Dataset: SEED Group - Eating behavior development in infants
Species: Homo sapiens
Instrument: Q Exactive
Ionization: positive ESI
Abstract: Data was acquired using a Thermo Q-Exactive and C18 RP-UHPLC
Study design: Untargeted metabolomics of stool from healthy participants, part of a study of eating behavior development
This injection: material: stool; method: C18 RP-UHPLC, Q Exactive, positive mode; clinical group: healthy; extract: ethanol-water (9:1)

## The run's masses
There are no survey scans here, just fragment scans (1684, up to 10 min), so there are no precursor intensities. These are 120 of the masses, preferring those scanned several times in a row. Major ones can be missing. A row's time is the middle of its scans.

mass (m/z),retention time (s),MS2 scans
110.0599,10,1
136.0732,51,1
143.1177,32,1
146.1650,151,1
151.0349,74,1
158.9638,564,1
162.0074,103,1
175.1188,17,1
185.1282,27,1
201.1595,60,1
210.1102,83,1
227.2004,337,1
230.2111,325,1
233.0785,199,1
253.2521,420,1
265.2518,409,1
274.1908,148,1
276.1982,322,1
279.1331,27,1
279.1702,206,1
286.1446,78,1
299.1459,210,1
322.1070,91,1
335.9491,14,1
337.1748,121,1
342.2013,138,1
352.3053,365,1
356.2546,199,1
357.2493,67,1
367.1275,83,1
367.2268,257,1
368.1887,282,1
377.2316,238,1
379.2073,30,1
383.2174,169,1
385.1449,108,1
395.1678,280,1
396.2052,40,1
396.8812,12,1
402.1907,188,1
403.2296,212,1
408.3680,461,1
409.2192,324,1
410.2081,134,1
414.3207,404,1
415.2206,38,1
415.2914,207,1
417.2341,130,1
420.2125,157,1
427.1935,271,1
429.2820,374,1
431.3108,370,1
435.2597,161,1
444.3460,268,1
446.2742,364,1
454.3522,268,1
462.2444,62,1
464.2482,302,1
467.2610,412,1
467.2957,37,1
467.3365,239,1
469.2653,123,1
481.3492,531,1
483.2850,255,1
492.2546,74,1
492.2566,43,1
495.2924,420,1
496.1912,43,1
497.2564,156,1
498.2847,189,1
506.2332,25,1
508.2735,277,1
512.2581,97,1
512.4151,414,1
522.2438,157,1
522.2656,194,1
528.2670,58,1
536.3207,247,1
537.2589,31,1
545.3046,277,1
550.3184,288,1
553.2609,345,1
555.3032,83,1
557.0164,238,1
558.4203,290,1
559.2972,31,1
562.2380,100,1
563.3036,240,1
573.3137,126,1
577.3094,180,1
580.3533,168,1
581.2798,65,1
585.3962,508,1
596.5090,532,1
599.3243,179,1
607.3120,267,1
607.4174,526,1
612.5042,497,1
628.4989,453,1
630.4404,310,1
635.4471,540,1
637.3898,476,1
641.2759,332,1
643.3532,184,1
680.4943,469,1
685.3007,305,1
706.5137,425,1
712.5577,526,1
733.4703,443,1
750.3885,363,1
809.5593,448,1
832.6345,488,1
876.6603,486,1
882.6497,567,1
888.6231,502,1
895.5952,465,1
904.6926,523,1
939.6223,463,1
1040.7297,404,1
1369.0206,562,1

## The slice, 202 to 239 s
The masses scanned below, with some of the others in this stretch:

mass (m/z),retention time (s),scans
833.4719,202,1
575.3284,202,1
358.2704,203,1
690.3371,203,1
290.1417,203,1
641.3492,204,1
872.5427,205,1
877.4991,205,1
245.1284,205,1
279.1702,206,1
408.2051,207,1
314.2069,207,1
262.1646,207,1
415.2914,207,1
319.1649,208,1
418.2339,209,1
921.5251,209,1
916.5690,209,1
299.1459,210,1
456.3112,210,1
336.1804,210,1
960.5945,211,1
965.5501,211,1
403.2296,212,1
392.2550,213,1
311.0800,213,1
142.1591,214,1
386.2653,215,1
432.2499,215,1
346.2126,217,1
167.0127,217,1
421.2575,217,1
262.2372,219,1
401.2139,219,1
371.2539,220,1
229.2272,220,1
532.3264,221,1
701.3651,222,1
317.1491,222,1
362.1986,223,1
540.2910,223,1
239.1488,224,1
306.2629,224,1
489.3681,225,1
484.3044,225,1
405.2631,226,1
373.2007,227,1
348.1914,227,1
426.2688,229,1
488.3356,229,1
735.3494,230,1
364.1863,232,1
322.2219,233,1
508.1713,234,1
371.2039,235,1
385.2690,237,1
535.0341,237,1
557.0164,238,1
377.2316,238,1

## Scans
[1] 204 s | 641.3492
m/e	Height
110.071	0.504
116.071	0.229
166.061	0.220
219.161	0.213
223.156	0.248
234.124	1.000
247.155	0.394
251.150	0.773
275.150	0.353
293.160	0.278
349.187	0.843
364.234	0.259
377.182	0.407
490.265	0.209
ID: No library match. Formula: undetermined. Low-mass fragments fit 116.071 C5H10NO2+.

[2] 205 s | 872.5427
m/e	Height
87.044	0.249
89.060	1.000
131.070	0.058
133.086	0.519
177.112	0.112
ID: Likely OCCOCCOCCOCCOCCOCCOCCOCCOCCOCCOCCOCCOCCOCCOCCOCCOCCOCCOCCO (C38H78O20, [M+NH4]+). Likely class: Organooxygen compounds.
Possible structures for C38H78O20 [M+NH4]+ (probability): OCCOCCOCCOCCOCCOCCOCCOCCOCCOCCOCCOCCOCCOCCOCCOCCOCCOCCOCCO 73%; none of these 27%
Annotated peaks: m/z 177.112 C8H17O4+ from *CCOCCOCCOCCO; m/z 131.070 C6H11O3+; m/z 89.060 C4H9O2+ from *CCOCCO; m/z 87.044 C4H7O2+

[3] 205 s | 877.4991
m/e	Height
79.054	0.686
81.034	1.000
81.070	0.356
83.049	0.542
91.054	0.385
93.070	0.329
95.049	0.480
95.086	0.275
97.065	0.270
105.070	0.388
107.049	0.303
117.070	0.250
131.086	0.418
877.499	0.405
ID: Appears at about the same time as scan 2, and the two masses fit one molecule, C38H78O20, as [M+NH4]+ there and [M+Na]+ here. Tentatively OCCOCCOCCOCCOCCOCCOCCOCCOCCOCCOCCOCCOCCOCCOCCOCCOCCOCCOCCO (C38H78O20, [M+Na]+). Another ion of the same compound would help confirm this.
Annotated peaks: m/z 877.499 C38H78NaO20+ precursor; m/z 131.086 C10H11+; m/z 117.070 C9H9+; m/z 107.049 C7H7O+; m/z 105.070 C8H9+; m/z 97.065 C6H9O+; m/z 95.086 C7H11+; m/z 95.049 C6H7O+; m/z 93.070 C7H9+; m/z 91.054 C7H7+; m/z 83.049 C5H7O+; m/z 81.070 C6H9+; m/z 81.034 C5H5O+; m/z 79.054 C6H7+

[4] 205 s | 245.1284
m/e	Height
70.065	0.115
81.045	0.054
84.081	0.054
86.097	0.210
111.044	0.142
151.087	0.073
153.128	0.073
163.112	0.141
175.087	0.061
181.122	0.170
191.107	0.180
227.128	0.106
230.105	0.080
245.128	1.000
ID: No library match. Ranked ion formulas (unconfirmed): C14H17N2O2+ 0.56. If C14H17N2O2+: assigned ions: 191.107 C12H15O2+, 175.087 C10H11N2O+, 163.112 C11H15O+, 151.087 C8H11N2O+, 111.044 C6H7O2+, 86.097 C5H12N+, 84.081 C5H10N+, 81.045 C4H5N2+, 70.065 C4H8N+.

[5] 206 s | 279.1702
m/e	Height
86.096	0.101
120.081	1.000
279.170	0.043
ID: H-Phe-Leu-OH, C15H22N2O3, [M+H]+, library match (level 2). SMILES CC(C)CC(NC(=O)C(N)Cc1ccccc1)C(=O)O The isomer Phenylalanylisoleucine (CCC(C)C(NC(=O)C(N)Cc1ccccc1)C(=O)O) fits about as well.
Annotated peaks: m/z 279.170 C15H23N2O3+ precursor; m/z 120.081 C8H10N+; m/z 86.096 C5H12N+

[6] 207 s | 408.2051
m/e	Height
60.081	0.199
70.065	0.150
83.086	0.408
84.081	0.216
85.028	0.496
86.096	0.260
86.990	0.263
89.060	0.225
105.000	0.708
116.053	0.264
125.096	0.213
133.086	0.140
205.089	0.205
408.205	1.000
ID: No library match. Ranked ion formulas (unconfirmed): C18H34NO7S+ 0.20. Low-mass fragments fit 125.096 C8H13O+, 89.060 C4H9O2+, 86.096 C5H12N+, 85.028 C4H5O2+, 84.081 C5H10N+, 83.086 C6H11+, 70.065 C4H8N+, 60.081 C3H10N+. Often a marker: 89.060 (polyethylene glycol unit), 86.096 (leucine or isoleucine immonium), 85.028 (the acylcarnitine marker); isomers are possible.

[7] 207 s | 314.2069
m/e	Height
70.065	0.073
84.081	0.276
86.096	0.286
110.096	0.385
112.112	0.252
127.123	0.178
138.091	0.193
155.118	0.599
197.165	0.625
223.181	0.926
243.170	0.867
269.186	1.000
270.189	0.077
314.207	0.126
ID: C15H28N3O4+; most likely C15H27N3O4 as [M+H]+. No structure assigned.
Annotated peaks: m/z 314.207 C15H28N3O4+ precursor; m/z 269.186 C14H25N2O3+ (CH3NO lost); m/z 243.170 C12H23N2O3+ (C3H5NO lost); m/z 223.181 C13H23N2O+ (C2H5NO3 lost); m/z 197.165 C11H21N2O+; m/z 155.118 C8H15N2O+; m/z 138.091 C8H12NO+; m/z 127.123 C7H15N2+; m/z 112.112 C7H14N+; m/z 110.096 C7H12N+; m/z 86.096 C5H12N+; m/z 84.081 C5H10N+; m/z 70.065 C4H8N+

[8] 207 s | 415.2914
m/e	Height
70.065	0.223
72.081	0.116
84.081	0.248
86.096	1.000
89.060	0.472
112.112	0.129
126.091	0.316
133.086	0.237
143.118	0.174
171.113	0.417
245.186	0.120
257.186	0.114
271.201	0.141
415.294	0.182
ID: Tentative composition C20H39N4O5+.
Annotated peaks: m/z 415.294 C20H39N4O5+ precursor; m/z 271.201 C14H27N2O3+; m/z 257.186 C13H25N2O3+; m/z 245.186 C12H25N2O3+; m/z 171.113 C8H15N2O2+; m/z 143.118 C7H15N2O+; m/z 126.091 C7H12NO+; m/z 112.112 C7H14N+; m/z 86.096 C5H12N+; m/z 84.081 C5H10N+; m/z 72.081 C4H10N+; m/z 70.065 C4H8N+

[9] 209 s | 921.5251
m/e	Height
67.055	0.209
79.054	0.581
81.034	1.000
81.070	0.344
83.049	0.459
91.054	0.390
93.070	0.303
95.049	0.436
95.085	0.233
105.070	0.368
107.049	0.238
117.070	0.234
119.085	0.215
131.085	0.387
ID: Tentatively OCCOCCOCCOCCOCCOCCOCCOCCOCCOCCOCCOCCOCCOCCOCCOCCOCCOCCOCCOCCO (C40H82O21, [M+Na]+). A better scan would help confirm this.
Possible structures for C40H82O21 [M+Na]+ (probability): OCCOCCOCCOCCOCCOCCOCCOCCOCCOCCOCCOCCOCCOCCOCCOCCOCCOCCOCCOCCO 60%; none of these 40%
Annotated peaks: m/z 131.085 C10H11+; m/z 119.085 C9H11+; m/z 117.070 C9H9+; m/z 107.049 C7H7O+; m/z 105.070 C8H9+; m/z 95.085 C7H11+; m/z 95.049 C6H7O+; m/z 93.070 C7H9+; m/z 91.054 C7H7+; m/z 83.049 C5H7O+; m/z 81.070 C6H9+; m/z 81.034 C5H5O+; m/z 79.054 C6H7+; m/z 67.055 C5H7+

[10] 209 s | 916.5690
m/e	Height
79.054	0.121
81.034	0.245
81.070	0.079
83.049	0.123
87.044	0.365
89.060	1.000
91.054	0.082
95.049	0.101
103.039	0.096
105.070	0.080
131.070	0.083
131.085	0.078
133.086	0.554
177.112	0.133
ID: Comes out with scan 9, and together they fit one molecule, C40H82O21, as [M+Na]+ there and [M+NH4]+ here. Likely OCCOCCOCCOCCOCCOCCOCCOCCOCCOCCOCCOCCOCCOCCOCCOCCOCCOCCOCCOCCO (C40H82O21, [M+NH4]+). A better scan would help confirm this.
Possible structures for C40H82O21 [M+NH4]+ (probability): OCCOCCOCCOCCOCCOCCOCCOCCOCCOCCOCCOCCOCCOCCOCCOCCOCCOCCOCCOCCO 71%; none of these 29%
Annotated peaks: m/z 177.112 C8H17O4+ from *CCOCCOCCOCCO; m/z 131.085 C10H11+; m/z 131.070 C6H11O3+; m/z 105.070 C8H9+; m/z 103.039 C4H7O3+; m/z 95.049 C6H7O+; m/z 91.054 C7H7+; m/z 89.060 C4H9O2+ from *CCOCCO; m/z 87.044 C4H7O2+; m/z 83.049 C5H7O+; m/z 81.070 C6H9+; m/z 81.034 C5H5O+; m/z 79.054 C6H7+

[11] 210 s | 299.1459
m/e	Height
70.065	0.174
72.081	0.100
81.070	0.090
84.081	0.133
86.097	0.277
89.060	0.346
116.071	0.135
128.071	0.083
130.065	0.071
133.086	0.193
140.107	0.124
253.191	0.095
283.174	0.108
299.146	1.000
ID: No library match. Formula: undetermined. Low-mass fragments fit 130.065 C9H8N+, 116.071 C5H10NO2+, 89.060 C4H9O2+, 86.097 C5H12N+, 84.081 C5H10N+, 81.070 C6H9+, 72.081 C4H10N+, 70.065 C4H8N+. Often a marker: 130.065 (indole methylene), 89.060 (polyethylene glycol unit), 86.097 (leucine or isoleucine immonium); isomers are possible.

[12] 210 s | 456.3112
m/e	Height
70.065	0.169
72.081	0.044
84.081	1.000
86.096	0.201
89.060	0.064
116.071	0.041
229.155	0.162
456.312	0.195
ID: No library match. Formula: undetermined. Low-mass fragments fit 89.060 C4H9O2+, 86.096 C5H12N+, 84.081 C5H10N+, 70.065 C4H8N+. Often a marker: 86.096 (leucine or isoleucine immonium), 84.081 (lysine or pipecolate immonium), 70.065 (proline immonium); isomers are possible.

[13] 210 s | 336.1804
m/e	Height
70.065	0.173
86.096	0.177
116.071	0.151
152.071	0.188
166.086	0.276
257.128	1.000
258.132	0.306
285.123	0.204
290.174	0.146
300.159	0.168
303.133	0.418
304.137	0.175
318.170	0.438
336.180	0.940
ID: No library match. Formula: undetermined. Mass differences fit H2O to 318.170, 2 H2O to 300.159, CH2O2 to 290.174. Low-mass fragments fit 152.071 C8H10NO2+, 116.071 C5H10NO2+, 86.096 C5H12N+, 70.065 C4H8N+. Often a marker: 86.096 (leucine or isoleucine immonium), 70.065 (proline immonium); isomers are possible.

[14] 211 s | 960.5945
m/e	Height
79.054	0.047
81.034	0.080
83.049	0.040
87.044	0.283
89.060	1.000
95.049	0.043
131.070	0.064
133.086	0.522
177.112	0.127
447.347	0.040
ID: Likely OCCOCCOCCOCCOCCOCCOCCOCCOCCOCCOCCOCCOCCOCCOCCOCCOCCOCCOCCOCCOCCO (C42H86O22, [M+NH4]+). A better scan would help confirm this.
Possible structures for C42H86O22 [M+NH4]+ (probability): OCCOCCOCCOCCOCCOCCOCCOCCOCCOCCOCCOCCOCCOCCOCCOCCOCCOCCOCCOCCOCCO 71%; none of these 29%
Annotated peaks: m/z 447.347 C28H47O4+; m/z 177.112 C8H17O4+ from *CCOCCOCCOCCO; m/z 131.070 C6H11O3+; m/z 95.049 C6H7O+; m/z 89.060 C4H9O2+ from *CCOCCO; m/z 87.044 C4H7O2+; m/z 83.049 C5H7O+; m/z 81.034 C5H5O+; m/z 79.054 C6H7+

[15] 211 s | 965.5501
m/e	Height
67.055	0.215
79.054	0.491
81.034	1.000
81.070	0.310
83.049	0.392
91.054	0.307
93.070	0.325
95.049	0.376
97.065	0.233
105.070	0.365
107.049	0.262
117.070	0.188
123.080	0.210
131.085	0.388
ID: Comes out with scan 14, and together they fit one molecule, C42H86O22, as [M+NH4]+ there and [M+Na]+ here. From this scan alone: C44H85O22+; most likely C22H42O11 as [2M+H]+. No structure assigned. Another ion of the same compound would help confirm this.
Annotated peaks: m/z 131.085 C10H11+; m/z 123.080 C8H11O+; m/z 117.070 C9H9+; m/z 107.049 C7H7O+; m/z 105.070 C8H9+; m/z 97.065 C6H9O+; m/z 95.049 C6H7O+; m/z 93.070 C7H9+; m/z 91.054 C7H7+; m/z 83.049 C5H7O+; m/z 81.070 C6H9+; m/z 81.034 C5H5O+; m/z 79.054 C6H7+; m/z 67.055 C5H7+

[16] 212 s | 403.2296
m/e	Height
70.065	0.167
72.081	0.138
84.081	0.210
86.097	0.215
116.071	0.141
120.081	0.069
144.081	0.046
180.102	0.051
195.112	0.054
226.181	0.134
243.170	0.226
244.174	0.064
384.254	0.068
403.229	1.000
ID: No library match. Formula: undetermined. Low-mass fragments fit 144.081 C10H10N+, 120.081 C8H10N+, 116.071 C5H10NO2+, 86.097 C5H12N+, 84.081 C5H10N+, 72.081 C4H10N+, 70.065 C4H8N+. Often a marker: 120.081 (phenylalanine immonium), 86.097 (leucine or isoleucine immonium), 84.081 (lysine or pipecolate immonium); isomers are possible.

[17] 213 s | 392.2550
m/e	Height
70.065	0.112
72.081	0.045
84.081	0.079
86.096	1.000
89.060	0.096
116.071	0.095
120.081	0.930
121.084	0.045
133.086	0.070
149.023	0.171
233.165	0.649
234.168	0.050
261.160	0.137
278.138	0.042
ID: C21H34N3O4+; most likely C21H33N3O4 as [M+H]+. No structure assigned.
Possible structures for C21H33N3O4 [M+H]+ (probability): Ile-Phe-Ile, CCC(C)C(N)C(=O)NC(Cc1ccccc1)C(=O)NC(C(=O)O)C(C)CC 9%; Leu-Phe-Ile, CCC(C)C(NC(=O)C(Cc1ccccc1)NC(=O)C(N)CC(C)C)C(=O)O 7%; Leu-Phe-Leu, CC(C)CC(N)C(=O)NC(Cc1ccccc1)C(=O)NC(CC(C)C)C(=O)O 5%; Ile-Phe-Leu, CCC(C)C(N)C(=O)NC(Cc1ccccc1)C(=O)NC(CC(C)C)C(=O)O 3%; none of these 76%
Annotated peaks: m/z 278.138 C15H20NO4+; m/z 261.160 C15H21N2O2+; m/z 233.165 C14H21N2O+; m/z 149.023 C8H5O3+; m/z 120.081 C8H10N+; m/z 116.071 C5H10NO2+; m/z 86.096 C5H12N+; m/z 84.081 C5H10N+; m/z 72.081 C4H10N+; m/z 70.065 C4H8N+

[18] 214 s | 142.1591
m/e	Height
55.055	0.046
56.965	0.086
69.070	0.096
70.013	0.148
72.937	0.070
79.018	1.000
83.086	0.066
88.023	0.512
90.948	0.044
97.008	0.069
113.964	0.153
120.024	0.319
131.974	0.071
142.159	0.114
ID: Ion formula C9H20N+; adduct and structure open. Much of the strong signal is not assigned to this ion.

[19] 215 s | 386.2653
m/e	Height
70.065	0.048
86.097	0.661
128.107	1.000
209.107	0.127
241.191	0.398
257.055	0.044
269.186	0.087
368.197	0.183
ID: C19H36N3O5+; most likely C19H35N3O5 as [M+H]+. No structure assigned.
Annotated peaks: m/z 269.186 C14H25N2O3+; m/z 241.191 C13H25N2O2+; m/z 209.107 C14H13N2+; m/z 128.107 C7H14NO+; m/z 86.097 C5H12N+; m/z 70.065 C4H8N+

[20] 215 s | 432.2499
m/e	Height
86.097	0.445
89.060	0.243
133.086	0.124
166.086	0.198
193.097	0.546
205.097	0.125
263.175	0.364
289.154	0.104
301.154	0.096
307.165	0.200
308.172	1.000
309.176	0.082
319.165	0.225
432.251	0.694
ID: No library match. Ranked ion formulas (unconfirmed): C23H34N3O5+ 0.33. Low-mass fragments fit 89.060 C4H9O2+, 86.097 C5H12N+. Often a marker: 89.060 (polyethylene glycol unit), 86.097 (leucine or isoleucine immonium); isomers are possible.

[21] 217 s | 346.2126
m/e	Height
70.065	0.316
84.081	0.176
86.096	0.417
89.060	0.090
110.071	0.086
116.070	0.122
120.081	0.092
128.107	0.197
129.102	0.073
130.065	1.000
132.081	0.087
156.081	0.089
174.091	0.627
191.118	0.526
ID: C19H28N3O3+; most likely C19H27N3O3 as [M+H]+. No structure assigned.
Annotated peaks: m/z 191.118 C11H15N2O+; m/z 174.091 C11H12NO+; m/z 156.081 C11H10N+; m/z 132.081 C9H10N+; m/z 130.065 C9H8N+; m/z 129.102 C6H13N2O+; m/z 128.107 C7H14NO+; m/z 120.081 C8H10N+; m/z 116.070 C5H10NO2+; m/z 110.071 C5H8N3+; m/z 86.096 C5H12N+; m/z 84.081 C5H10N+; m/z 70.065 C4H8N+

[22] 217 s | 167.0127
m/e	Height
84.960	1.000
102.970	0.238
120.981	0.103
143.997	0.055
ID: Likely inorganic or metal-containing ion.

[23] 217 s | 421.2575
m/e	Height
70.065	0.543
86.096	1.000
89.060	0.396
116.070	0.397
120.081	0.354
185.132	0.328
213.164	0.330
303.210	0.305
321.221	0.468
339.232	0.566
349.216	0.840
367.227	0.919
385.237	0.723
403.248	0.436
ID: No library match. Formula: undetermined. Mass differences fit H2O to 403.248, 2 H2O to 385.237, 3 H2O to 367.227. Low-mass fragments fit 120.081 C8H10N+, 116.070 C5H10NO2+, 89.060 C4H9O2+, 86.096 C5H12N+, 70.065 C4H8N+. Often a marker: 120.081 (phenylalanine immonium), 89.060 (polyethylene glycol unit), 86.096 (leucine or isoleucine immonium); isomers are possible.

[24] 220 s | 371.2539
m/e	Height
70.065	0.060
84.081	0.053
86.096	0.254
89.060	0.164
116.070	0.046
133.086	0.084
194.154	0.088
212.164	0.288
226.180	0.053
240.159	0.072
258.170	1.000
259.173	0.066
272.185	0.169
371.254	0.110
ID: Tentative composition C19H35N2O5+. Another ion of the same compound would help confirm this.
Annotated peaks: m/z 371.254 C19H35N2O5+ precursor; m/z 272.185 C14H26NO4+ (C5H9NO lost); m/z 258.170 C13H24NO4+; m/z 240.159 C13H22NO3+; m/z 226.180 C13H24NO2+; m/z 212.164 C12H22NO2+; m/z 194.154 C12H20NO+; m/z 116.070 C5H10NO2+; m/z 86.096 C5H12N+; m/z 84.081 C5H10N+; m/z 70.065 C4H8N+

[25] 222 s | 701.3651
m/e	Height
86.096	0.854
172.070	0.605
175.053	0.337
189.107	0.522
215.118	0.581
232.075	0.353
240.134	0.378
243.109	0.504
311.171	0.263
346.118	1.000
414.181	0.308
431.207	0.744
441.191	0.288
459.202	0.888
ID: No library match. Ranked ion formulas (unconfirmed): C41H48F3N4O3+ 0.46. Low-mass fragments fit 86.096 C5H12N+. Often a marker: 86.096 (leucine or isoleucine immonium); isomers are possible.

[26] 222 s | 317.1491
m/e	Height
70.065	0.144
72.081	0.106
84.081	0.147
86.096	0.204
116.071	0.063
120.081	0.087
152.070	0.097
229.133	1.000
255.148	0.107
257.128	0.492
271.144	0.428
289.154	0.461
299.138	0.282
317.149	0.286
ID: C17H21N2O4+; most likely C17H20N2O4 as [M+H]+. No structure assigned.
Annotated peaks: m/z 317.149 C17H21N2O4+ precursor; m/z 299.138 C17H19N2O3+ (H2O lost); m/z 289.154 C16H21N2O3+ (CO lost); m/z 271.144 C16H19N2O2+ (CH2O2 lost); m/z 257.128 C15H17N2O2+ (C2H4O2 lost); m/z 255.148 C16H19N2O+ (CH2O3 lost); m/z 229.133 C14H17N2O+ (C3H4O3 lost); m/z 152.070 C8H10NO2+; m/z 120.081 C8H10N+; m/z 116.071 C5H10NO2+; m/z 86.096 C5H12N+; m/z 84.081 C5H10N+; m/z 72.081 C4H10N+; m/z 70.065 C4H8N+

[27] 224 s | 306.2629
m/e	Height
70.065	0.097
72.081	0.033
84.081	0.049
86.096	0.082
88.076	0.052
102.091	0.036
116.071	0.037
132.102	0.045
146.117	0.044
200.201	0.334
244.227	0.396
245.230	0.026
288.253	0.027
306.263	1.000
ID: Ion formula C16H36NO4+; adduct and structure open.
Annotated peaks: m/z 306.263 C16H36NO4+ precursor; m/z 288.253 C16H34NO3+ (H2O lost); m/z 244.227 C14H30NO2+ (C2H6O2 lost); m/z 200.201 C12H26NO+; m/z 146.117 C7H16NO2+; m/z 132.102 C6H14NO2+; m/z 116.071 C5H10NO2+; m/z 102.091 C5H12NO+; m/z 88.076 C4H10NO+; m/z 86.096 C5H12N+; m/z 84.081 C5H10N+; m/z 72.081 C4H10N+; m/z 70.065 C4H8N+

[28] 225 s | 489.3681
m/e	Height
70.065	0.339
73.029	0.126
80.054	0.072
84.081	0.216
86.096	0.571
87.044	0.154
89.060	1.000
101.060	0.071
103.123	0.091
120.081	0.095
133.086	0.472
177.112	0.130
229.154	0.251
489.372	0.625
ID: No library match. Formula: undetermined. Low-mass fragments fit 120.081 C8H10N+, 103.123 C5H15N2+, 101.060 C5H9O2+, 89.060 C4H9O2+, 87.044 C4H7O2+, 86.096 C5H12N+, 84.081 C5H10N+, 73.029 C3H5O2+, 70.065 C4H8N+. Often a marker: 89.060 (polyethylene glycol unit), 86.096 (leucine or isoleucine immonium), 84.081 (lysine or pipecolate immonium); isomers are possible.

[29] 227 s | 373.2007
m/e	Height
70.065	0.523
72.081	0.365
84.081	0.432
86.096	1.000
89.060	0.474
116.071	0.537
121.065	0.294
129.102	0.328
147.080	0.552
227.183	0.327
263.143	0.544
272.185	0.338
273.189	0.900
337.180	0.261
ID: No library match. Formula: undetermined. Mass differences fit 2 H2O to 337.180. Low-mass fragments fit 121.065 C8H9O+, 116.071 C5H10NO2+, 89.060 C4H9O2+, 86.096 C5H12N+, 84.081 C5H10N+, 72.081 C4H10N+, 70.065 C4H8N+. Often a marker: 89.060 (polyethylene glycol unit), 86.096 (leucine or isoleucine immonium), 84.081 (lysine or pipecolate immonium); isomers are possible.

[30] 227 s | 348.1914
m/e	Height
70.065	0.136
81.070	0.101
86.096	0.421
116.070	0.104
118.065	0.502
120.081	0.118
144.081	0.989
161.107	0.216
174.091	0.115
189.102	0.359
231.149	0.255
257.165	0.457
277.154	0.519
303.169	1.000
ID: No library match. Ranked ion formulas (unconfirmed): C18H26N3O4+ 0.65. If right, neutral C18H25N3O4, [M+H]+. If C18H26N3O4+: fragment formulas: 303.169 C17H23N2O3+, 277.154 C15H21N2O3+, 257.165 C16H21N2O+, 231.149 C14H19N2O+, 189.102 C11H13N2O+, 174.091 C11H12NO+, 161.107 C10H13N2+, 144.081 C10H10N+, 120.081 C8H10N+, 118.065 C8H8N+, 116.070 C5H10NO2+, 86.096 C5H12N+, 81.070 C6H9+, 70.065 C4H8N+. Mass differences fit CH3NO to 303.169.

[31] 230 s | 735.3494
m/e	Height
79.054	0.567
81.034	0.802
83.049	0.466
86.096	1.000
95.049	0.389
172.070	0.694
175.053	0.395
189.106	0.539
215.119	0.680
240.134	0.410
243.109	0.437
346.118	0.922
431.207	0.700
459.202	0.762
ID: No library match. Formula: undetermined. Low-mass fragments fit 95.049 C6H7O+, 86.096 C5H12N+, 83.049 C5H7O+, 81.034 C5H5O+, 79.054 C6H7+. Often a marker: 86.096 (leucine or isoleucine immonium); isomers are possible.

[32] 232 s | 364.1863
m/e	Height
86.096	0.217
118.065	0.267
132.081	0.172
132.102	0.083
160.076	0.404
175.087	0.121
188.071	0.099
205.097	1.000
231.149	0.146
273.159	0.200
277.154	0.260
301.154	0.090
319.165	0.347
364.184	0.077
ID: Tentative composition C18H26N3O5+.
Annotated peaks: m/z 364.184 C18H26N3O5+ precursor; m/z 319.165 C17H23N2O4+ (CH3NO lost); m/z 301.154 C17H21N2O3+ (CH5NO2 lost); m/z 277.154 C15H21N2O3+ (C3H5NO2 lost); m/z 273.159 C16H21N2O2+ (C2H5NO3 lost); m/z 231.149 C14H19N2O+; m/z 205.097 C11H13N2O2+; m/z 188.071 C11H10NO2+; m/z 175.087 C10H11N2O+; m/z 160.076 C10H10NO+; m/z 132.102 C6H14NO2+; m/z 132.081 C9H10N+; m/z 118.065 C8H8N+; m/z 86.096 C5H12N+

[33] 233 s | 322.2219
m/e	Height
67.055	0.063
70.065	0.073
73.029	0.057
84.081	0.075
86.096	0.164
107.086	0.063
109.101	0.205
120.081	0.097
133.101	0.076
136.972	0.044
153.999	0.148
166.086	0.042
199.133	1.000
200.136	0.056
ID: Tentative composition C15H32NO6+. Another ion of the same compound would help confirm this. Much of the strong signal is not assigned to this ion.

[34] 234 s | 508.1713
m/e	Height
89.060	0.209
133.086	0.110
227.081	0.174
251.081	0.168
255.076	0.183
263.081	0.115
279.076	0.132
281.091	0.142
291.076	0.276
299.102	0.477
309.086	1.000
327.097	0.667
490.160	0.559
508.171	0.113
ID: C26H26N3O8+; most likely C26H25N3O8 as [M+H]+. No structure assigned.
Annotated peaks: m/z 508.171 C26H26N3O8+ precursor; m/z 490.160 C26H24N3O7+ (H2O lost); m/z 327.097 C17H15N2O5+; m/z 309.086 C17H13N2O4+; m/z 299.102 C16H15N2O4+; m/z 291.076 C17H11N2O3+; m/z 281.091 C16H13N2O3+; m/z 279.076 C16H11N2O3+; m/z 263.081 C16H11N2O2+; m/z 255.076 C14H11N2O3+; m/z 251.081 C15H11N2O2+; m/z 227.081 C13H11N2O2+; m/z 89.060 C4H9O2+

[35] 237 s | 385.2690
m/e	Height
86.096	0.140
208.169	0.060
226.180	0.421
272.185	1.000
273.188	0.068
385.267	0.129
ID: Tentative composition C20H37N2O5+.
Annotated peaks: m/z 385.267 C20H37N2O5+ precursor; m/z 272.185 C14H26NO4+; m/z 226.180 C13H24NO2+; m/z 208.169 C13H22NO+; m/z 86.096 C5H12N+

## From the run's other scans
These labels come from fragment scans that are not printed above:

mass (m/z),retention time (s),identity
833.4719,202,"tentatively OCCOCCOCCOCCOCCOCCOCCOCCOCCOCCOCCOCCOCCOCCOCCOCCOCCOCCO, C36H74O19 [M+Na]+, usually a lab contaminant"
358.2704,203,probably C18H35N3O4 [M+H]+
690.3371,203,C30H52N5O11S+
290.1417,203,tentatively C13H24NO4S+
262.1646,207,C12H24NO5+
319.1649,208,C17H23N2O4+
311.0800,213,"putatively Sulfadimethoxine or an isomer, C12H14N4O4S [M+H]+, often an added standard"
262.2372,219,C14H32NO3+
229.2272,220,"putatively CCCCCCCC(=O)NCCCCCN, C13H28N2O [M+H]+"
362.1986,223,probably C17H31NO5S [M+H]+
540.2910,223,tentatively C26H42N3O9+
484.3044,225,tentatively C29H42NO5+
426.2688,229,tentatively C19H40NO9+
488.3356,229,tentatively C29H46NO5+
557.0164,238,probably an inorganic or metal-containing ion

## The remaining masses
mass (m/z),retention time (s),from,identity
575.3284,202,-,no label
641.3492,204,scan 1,no label
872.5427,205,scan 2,"likely OCCOCCOCCOCCOCCOCCOCCOCCOCCOCCOCCOCCOCCOCCOCCOCCOCCOCCOCCO, C38H78O20 [M+NH4]+, usually a lab contaminant"
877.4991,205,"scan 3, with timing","probably [M+Na]+ of the molecule that gives 872.5427 (C38H78O20), usually a lab contaminant"
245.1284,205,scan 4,no label
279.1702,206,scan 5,"putatively H-Phe-Leu-OH or an isomer, C15H22N2O3 [M+H]+"
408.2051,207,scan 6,no label
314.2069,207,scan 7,probably C15H27N3O4 [M+H]+
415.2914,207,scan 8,tentatively C20H39N4O5+
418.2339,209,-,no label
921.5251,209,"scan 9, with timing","probably [M+Na]+ of the molecule that gives 916.5690 (C40H82O21), usually a lab contaminant"
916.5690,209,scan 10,"likely OCCOCCOCCOCCOCCOCCOCCOCCOCCOCCOCCOCCOCCOCCOCCOCCOCCOCCOCCOCCO, C40H82O21 [M+NH4]+, usually a lab contaminant"
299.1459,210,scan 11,no label
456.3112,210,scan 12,no label
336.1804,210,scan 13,no label
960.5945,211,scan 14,"likely OCCOCCOCCOCCOCCOCCOCCOCCOCCOCCOCCOCCOCCOCCOCCOCCOCCOCCOCCOCCOCCO, C42H86O22 [M+NH4]+, usually a lab contaminant"
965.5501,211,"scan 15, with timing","probably C22H42O11 [2M+H]+, though it may just be [M+Na]+ of the molecule that gives 960.5945 (C42H86O22), usually a lab contaminant"
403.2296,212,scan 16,no label
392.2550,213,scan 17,probably C21H33N3O4 [M+H]+
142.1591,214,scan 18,probably C9H20N+ (the spectrum may be mixed)
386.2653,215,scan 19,probably C19H35N3O5 [M+H]+
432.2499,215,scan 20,no label
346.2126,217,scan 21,probably C19H27N3O3 [M+H]+
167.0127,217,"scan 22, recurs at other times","probably an inorganic or metal-containing ion (perhaps background, or a peak's tail)"
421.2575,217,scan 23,no label
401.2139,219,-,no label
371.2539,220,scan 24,tentatively C19H35N2O5+
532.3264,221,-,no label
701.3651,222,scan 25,no label
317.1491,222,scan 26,probably C17H20N2O4 [M+H]+
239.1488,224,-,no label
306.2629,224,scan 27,C16H36NO4+
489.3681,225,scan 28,no label
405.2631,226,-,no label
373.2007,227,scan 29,no label
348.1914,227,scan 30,no label
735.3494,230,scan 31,no label
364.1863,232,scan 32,tentatively C18H26N3O5+
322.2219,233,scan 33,tentatively C15H32NO6+ (the spectrum may be mixed)
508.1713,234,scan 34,probably C26H25N3O8 [M+H]+
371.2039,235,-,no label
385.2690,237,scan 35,tentatively C20H37N2O5+
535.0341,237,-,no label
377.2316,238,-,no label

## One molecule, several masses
- At 205 s, 2 masses probably come from one molecule, likely OCCOCCOCCOCCOCCOCCOCCOCCOCCOCCOCCOCCOCCOCCOCCOCCOCCOCCOCCO (C38H78O20), usually a lab contaminant: 872.5427 [M+NH4]+ and 877.4991 [M+Na]+.
- At 209 s, 2 masses probably come from one molecule, likely OCCOCCOCCOCCOCCOCCOCCOCCOCCOCCOCCOCCOCCOCCOCCOCCOCCOCCOCCOCCO (C40H82O21), usually a lab contaminant: 916.5690 [M+NH4]+ and 921.5251 [M+Na]+.